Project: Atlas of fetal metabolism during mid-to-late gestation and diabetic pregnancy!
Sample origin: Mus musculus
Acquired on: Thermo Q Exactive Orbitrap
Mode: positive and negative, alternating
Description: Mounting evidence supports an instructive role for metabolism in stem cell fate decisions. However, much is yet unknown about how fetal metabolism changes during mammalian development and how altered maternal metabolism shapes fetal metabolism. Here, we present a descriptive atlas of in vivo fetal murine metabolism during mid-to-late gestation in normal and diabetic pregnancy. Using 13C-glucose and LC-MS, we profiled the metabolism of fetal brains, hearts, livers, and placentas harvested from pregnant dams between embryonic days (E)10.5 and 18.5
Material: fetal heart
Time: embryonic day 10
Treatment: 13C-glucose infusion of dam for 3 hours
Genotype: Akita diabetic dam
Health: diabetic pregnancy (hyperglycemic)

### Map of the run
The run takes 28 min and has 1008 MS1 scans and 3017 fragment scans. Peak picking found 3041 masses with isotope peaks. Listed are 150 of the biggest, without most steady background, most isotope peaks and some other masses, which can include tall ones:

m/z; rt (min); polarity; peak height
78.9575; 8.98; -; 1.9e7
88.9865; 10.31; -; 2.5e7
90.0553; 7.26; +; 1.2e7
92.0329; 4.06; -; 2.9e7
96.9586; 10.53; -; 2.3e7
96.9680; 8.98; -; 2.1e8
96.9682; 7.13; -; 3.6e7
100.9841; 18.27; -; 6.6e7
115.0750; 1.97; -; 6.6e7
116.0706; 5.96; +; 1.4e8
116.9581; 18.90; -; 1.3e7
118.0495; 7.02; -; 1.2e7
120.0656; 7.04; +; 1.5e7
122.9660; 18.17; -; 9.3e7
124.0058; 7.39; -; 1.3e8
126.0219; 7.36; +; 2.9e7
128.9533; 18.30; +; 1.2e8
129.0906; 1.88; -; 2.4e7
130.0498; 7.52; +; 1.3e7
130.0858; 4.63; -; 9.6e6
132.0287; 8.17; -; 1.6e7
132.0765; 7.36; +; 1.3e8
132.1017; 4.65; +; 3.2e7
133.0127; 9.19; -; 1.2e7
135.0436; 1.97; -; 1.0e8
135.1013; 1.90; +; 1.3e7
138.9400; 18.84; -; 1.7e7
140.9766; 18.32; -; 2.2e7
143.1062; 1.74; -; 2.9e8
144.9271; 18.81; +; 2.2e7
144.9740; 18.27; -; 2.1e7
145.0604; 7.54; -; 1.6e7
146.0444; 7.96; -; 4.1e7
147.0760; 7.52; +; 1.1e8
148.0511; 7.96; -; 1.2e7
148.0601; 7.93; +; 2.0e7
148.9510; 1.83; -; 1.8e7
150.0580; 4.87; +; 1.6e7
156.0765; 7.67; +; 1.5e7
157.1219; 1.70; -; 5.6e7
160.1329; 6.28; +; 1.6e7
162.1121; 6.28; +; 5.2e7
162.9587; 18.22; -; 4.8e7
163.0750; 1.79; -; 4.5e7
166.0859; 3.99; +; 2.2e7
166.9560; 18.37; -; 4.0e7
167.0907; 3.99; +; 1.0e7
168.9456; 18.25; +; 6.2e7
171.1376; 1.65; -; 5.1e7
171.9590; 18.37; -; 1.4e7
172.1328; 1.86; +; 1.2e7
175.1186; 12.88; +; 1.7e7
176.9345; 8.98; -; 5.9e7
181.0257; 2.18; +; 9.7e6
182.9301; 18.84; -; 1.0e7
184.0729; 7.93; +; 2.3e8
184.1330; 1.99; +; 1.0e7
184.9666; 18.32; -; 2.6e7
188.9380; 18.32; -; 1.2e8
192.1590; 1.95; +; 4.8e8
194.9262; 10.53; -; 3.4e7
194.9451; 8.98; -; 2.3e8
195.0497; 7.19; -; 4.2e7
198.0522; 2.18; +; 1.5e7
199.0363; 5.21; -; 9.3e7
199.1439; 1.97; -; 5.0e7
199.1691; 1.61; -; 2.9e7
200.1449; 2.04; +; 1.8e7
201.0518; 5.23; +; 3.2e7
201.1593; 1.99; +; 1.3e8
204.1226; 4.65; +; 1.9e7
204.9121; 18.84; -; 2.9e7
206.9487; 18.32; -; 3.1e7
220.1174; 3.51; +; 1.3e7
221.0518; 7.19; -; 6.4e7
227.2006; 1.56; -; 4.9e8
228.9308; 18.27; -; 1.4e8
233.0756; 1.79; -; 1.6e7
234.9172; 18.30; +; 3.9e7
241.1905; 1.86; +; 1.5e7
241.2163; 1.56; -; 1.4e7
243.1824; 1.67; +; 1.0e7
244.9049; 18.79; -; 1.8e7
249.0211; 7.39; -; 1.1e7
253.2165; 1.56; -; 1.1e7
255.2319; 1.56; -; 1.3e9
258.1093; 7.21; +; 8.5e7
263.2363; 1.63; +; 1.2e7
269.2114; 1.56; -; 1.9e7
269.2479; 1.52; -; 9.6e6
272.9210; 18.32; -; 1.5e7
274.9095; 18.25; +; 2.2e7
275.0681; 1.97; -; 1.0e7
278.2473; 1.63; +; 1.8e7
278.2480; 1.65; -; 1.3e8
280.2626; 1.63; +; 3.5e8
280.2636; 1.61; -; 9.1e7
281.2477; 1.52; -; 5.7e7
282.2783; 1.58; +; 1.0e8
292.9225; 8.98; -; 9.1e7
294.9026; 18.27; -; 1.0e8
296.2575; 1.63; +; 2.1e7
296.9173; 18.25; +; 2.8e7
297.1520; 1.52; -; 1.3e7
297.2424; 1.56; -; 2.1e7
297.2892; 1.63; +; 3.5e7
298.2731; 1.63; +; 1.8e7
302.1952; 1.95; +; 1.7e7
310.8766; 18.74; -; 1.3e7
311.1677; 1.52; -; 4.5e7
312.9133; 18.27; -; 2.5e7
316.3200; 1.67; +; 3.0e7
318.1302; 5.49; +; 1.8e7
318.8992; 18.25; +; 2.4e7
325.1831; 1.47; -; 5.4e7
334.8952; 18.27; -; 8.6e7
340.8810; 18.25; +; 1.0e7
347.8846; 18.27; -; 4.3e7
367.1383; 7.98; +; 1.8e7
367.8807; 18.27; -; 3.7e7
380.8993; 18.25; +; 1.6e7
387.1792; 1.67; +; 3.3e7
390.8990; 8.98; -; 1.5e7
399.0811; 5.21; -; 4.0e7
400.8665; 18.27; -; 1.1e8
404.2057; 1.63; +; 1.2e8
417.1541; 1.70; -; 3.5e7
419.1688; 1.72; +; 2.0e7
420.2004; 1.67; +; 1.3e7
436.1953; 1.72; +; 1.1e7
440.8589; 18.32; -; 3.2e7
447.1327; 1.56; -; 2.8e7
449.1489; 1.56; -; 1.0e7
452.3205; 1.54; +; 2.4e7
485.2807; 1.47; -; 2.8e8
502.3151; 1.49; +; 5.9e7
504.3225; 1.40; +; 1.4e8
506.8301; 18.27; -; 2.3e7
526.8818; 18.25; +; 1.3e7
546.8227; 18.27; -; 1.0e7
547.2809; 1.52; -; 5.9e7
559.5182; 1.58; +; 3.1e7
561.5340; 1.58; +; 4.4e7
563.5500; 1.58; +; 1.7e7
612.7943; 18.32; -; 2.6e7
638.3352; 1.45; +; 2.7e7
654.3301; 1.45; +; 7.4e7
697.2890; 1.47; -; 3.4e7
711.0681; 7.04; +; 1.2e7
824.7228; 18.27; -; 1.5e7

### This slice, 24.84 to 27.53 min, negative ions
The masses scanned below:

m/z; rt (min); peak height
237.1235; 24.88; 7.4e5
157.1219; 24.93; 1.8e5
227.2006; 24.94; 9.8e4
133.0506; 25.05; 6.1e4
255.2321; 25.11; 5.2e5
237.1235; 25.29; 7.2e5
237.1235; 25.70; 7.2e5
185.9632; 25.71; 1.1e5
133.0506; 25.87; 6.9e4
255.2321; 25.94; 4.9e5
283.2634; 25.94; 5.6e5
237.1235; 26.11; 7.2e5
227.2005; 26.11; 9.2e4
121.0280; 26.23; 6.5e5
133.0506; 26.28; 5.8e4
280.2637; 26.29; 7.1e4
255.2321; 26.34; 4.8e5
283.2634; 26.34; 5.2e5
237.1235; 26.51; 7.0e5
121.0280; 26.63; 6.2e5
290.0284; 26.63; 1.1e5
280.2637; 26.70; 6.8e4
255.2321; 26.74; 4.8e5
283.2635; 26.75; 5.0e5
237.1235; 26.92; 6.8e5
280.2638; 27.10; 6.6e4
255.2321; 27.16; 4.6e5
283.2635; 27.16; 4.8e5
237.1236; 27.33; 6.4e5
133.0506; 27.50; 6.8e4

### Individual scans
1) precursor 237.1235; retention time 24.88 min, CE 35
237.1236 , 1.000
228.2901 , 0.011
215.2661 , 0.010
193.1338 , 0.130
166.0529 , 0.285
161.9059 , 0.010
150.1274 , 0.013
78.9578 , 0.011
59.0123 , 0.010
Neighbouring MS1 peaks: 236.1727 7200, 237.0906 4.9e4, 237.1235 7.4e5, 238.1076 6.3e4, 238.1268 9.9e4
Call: Tentative composition C12H17N2O3-. A better scan would help confirm this.

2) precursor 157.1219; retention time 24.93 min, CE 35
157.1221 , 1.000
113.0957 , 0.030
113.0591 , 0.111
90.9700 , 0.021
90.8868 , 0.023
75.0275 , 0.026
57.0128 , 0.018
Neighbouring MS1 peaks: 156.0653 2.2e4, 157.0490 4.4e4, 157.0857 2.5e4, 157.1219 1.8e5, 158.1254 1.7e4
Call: Composition C9H17O2-; not identified further. A better scan would help confirm this.

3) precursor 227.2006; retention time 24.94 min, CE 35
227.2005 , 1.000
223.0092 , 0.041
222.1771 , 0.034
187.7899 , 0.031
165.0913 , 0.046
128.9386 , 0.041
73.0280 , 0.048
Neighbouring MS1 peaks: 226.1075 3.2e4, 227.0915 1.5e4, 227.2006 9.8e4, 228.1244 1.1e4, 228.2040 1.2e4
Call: Tentative composition C14H27O2-.

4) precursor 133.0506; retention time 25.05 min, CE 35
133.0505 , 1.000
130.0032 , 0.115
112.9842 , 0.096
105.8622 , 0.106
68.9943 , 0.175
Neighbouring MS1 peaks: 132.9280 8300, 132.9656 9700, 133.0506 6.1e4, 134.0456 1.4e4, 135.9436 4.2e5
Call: Tentative composition C5H9O4-.

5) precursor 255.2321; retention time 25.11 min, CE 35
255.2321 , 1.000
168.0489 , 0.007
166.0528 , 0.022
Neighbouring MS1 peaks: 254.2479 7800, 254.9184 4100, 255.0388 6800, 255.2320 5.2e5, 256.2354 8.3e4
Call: Tentative composition C16H31O2-.

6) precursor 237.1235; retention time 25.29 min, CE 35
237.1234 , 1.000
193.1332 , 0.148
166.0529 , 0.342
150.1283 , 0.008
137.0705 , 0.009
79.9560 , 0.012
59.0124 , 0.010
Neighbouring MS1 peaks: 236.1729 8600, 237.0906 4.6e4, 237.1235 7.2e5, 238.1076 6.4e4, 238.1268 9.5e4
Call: Tentative composition C12H17N2O3-.

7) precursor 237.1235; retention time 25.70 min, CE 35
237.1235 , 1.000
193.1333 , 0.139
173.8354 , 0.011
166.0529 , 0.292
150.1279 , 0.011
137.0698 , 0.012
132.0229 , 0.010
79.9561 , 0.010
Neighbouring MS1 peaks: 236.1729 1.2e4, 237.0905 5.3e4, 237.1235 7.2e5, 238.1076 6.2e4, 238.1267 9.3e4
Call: Tentative composition C12H17N2O3-.

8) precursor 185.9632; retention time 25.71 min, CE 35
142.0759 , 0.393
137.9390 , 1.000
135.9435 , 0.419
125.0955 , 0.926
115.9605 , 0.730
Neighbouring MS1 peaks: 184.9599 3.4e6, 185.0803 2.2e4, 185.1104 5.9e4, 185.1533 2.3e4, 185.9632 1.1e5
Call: Likely inorganic or metal-containing ion. (p = 0.65)

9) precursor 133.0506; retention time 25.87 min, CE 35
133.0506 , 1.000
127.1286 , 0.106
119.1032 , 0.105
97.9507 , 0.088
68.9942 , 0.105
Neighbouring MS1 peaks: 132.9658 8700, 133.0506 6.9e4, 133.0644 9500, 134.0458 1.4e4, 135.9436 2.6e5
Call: Tentative composition C5H9O4-.

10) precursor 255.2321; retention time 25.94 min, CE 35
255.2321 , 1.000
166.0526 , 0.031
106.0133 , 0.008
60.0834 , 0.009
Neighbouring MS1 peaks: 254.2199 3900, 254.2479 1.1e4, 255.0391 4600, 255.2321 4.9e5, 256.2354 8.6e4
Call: Tentative composition C16H31O2-.

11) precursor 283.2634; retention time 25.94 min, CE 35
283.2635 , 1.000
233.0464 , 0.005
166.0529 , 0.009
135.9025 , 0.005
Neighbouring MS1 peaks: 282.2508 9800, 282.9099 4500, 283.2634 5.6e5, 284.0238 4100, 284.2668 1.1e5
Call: Composition C18H35O2-; not identified further.

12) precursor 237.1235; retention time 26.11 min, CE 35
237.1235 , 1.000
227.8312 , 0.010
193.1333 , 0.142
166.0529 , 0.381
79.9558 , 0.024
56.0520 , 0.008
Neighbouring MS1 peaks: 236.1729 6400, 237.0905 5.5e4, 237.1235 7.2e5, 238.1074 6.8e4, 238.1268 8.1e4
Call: Tentative composition C12H17N2O3-. A better scan would help confirm this.

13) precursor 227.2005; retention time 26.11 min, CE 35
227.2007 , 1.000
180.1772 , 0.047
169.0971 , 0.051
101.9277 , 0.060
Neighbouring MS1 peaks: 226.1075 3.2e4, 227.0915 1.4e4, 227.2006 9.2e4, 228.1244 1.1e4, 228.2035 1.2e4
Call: Tentative composition C14H27O2-.

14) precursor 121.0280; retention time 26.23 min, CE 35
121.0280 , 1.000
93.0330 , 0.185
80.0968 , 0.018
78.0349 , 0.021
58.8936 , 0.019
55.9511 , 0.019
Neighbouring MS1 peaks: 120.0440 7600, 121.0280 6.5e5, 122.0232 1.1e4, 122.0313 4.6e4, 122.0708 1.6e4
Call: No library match. No confident formula. Precursor loses CO to 93.0330.

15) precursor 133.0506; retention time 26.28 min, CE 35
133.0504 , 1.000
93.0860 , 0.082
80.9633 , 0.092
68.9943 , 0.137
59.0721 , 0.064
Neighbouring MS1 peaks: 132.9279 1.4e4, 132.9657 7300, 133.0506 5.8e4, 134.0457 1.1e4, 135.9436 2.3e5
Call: Composition C5H9O4-; not identified further.

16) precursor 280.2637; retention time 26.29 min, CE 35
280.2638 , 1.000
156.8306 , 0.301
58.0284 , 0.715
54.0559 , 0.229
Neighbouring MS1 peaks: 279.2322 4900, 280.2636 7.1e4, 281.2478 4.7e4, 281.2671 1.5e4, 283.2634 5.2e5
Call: Tentative composition C18H34NO-.

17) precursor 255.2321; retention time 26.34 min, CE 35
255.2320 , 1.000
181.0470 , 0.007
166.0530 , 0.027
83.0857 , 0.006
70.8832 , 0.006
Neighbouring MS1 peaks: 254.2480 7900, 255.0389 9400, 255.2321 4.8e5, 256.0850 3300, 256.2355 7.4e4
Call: Tentative composition C16H31O2-.

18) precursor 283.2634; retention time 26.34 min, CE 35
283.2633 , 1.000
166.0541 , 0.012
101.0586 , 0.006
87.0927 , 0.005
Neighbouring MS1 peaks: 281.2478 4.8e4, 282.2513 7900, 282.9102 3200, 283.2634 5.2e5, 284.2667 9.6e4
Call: Tentative composition C18H35O2-.

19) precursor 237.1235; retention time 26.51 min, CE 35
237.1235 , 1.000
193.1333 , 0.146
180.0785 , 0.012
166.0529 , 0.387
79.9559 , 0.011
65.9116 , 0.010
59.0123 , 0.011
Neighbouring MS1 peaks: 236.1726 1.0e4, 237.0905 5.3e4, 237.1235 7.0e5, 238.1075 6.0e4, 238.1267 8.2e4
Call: Tentative composition C12H17N2O3-. A better scan would help confirm this.

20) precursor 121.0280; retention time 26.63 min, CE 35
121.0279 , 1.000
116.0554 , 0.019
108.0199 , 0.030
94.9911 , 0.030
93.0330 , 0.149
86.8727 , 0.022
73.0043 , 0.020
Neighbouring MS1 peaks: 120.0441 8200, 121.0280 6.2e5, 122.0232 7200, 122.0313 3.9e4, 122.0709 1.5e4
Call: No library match. No confident formula. Precursor loses CO to 93.0330. Low-mass fragments fit 108.0199 C4H2N3O-.

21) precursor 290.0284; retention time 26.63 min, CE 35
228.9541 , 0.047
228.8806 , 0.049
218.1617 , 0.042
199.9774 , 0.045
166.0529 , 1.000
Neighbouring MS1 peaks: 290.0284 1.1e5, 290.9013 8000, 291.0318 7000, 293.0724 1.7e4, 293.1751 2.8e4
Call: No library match. Formula candidates: C13H13BrN3- 0.48.

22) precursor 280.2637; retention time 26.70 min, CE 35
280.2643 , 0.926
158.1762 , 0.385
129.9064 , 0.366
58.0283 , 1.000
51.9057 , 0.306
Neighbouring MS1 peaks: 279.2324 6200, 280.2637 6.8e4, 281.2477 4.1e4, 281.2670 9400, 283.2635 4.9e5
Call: Tentative composition C18H34NO-. Much of the strong signal is not assigned to this ion.

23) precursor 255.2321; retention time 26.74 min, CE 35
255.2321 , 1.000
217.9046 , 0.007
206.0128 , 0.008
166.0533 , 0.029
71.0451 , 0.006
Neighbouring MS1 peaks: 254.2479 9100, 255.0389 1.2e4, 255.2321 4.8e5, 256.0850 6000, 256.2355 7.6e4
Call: Composition C16H31O2-; not identified further.

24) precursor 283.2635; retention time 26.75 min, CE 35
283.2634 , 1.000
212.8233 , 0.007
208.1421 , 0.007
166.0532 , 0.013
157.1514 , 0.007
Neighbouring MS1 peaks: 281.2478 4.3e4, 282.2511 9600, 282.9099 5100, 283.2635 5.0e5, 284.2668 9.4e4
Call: Composition C18H35O2-; not identified further.

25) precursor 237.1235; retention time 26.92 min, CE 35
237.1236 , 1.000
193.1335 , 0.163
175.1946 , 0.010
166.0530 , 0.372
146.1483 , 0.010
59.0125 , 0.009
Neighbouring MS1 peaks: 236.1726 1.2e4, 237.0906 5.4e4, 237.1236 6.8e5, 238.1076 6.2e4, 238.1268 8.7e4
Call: Tentative composition C12H17N2O3-. A better scan would help confirm this.

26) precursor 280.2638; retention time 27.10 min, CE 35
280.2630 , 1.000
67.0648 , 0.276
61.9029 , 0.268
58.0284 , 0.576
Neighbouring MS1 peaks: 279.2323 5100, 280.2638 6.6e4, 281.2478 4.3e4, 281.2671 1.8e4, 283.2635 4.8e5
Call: Tentative composition C18H34NO-.

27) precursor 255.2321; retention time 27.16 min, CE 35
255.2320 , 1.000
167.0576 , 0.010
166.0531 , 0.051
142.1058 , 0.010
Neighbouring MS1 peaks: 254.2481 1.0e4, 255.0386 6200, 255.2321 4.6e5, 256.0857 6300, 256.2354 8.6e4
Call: Tentative composition C16H31O2-.

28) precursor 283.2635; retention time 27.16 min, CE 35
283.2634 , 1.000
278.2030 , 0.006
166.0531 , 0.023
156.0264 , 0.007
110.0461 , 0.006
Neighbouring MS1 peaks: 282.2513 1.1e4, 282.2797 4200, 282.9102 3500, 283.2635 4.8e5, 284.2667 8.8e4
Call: Composition C18H35O2-; not identified further.

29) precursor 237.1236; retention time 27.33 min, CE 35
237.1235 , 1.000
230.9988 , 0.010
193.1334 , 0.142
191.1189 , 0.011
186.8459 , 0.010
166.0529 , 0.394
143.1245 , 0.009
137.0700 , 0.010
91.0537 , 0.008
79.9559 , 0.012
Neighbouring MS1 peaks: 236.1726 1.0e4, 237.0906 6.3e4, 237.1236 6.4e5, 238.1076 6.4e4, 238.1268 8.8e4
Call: Tentative composition C12H17N2O3-. A better scan would help confirm this.

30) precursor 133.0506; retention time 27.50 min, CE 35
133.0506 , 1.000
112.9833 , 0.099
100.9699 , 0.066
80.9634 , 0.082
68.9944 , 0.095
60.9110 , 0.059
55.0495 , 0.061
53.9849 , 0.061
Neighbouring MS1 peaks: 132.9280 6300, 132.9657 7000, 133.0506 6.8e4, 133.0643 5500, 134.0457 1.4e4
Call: Tentative composition C5H9O4-. A better scan would help confirm this.

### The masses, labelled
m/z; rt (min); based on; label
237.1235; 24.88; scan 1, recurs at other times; tentatively C12H17N2O3- (perhaps background, or a peak's tail)
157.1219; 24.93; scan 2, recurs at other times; probably C9H17O2- (perhaps background, or a peak's tail)
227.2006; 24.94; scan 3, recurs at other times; tentatively C14H27O2- (perhaps background, or a peak's tail)
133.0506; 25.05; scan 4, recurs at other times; tentatively C5H9O4- (perhaps background, or a peak's tail)
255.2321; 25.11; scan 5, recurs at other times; tentatively C16H31O2- (perhaps background, or a peak's tail)
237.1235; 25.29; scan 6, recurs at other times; tentatively C12H17N2O3- (perhaps background, or a peak's tail)
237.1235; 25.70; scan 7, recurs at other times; tentatively C12H17N2O3- (perhaps background, or a peak's tail)
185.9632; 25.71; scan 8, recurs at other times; probably an inorganic or metal-containing ion (perhaps background, or a peak's tail)
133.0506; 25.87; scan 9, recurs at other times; tentatively C5H9O4- (perhaps background, or a peak's tail)
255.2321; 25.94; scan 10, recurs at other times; tentatively C16H31O2- (perhaps background, or a peak's tail)
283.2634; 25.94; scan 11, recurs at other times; probably C18H35O2- (perhaps background, or a peak's tail)
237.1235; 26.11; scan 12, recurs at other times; tentatively C12H17N2O3- (perhaps background, or a peak's tail)
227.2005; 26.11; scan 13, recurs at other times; tentatively C14H27O2- (perhaps background, or a peak's tail)
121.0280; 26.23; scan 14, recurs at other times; not assigned (perhaps background, or a peak's tail)
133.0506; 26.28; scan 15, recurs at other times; probably C5H9O4- (perhaps background, or a peak's tail)
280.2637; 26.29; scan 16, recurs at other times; tentatively C18H34NO- (perhaps background, or a peak's tail)
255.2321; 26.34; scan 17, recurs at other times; tentatively C16H31O2- (perhaps background, or a peak's tail)
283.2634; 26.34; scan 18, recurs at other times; tentatively C18H35O2- (perhaps background, or a peak's tail)
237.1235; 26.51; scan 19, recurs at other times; tentatively C12H17N2O3- (perhaps background, or a peak's tail)
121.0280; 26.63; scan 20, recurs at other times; not assigned (perhaps background, or a peak's tail)
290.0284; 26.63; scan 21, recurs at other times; not assigned (perhaps background, or a peak's tail)
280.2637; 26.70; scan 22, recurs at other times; tentatively C18H34NO- (the spectrum may be mixed) (perhaps background, or a peak's tail)
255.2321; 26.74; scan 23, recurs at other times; probably C16H31O2- (perhaps background, or a peak's tail)
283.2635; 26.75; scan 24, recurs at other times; probably C18H35O2- (perhaps background, or a peak's tail)
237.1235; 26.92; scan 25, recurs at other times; tentatively C12H17N2O3- (perhaps background, or a peak's tail)
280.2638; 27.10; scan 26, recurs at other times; tentatively C18H34NO- (perhaps background, or a peak's tail)
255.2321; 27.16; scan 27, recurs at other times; tentatively C16H31O2- (perhaps background, or a peak's tail)
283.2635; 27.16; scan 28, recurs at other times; probably C18H35O2- (perhaps background, or a peak's tail)
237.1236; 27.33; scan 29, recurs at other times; tentatively C12H17N2O3- (perhaps background, or a peak's tail)
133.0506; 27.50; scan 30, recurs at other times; tentatively C5H9O4- (perhaps background, or a peak's tail)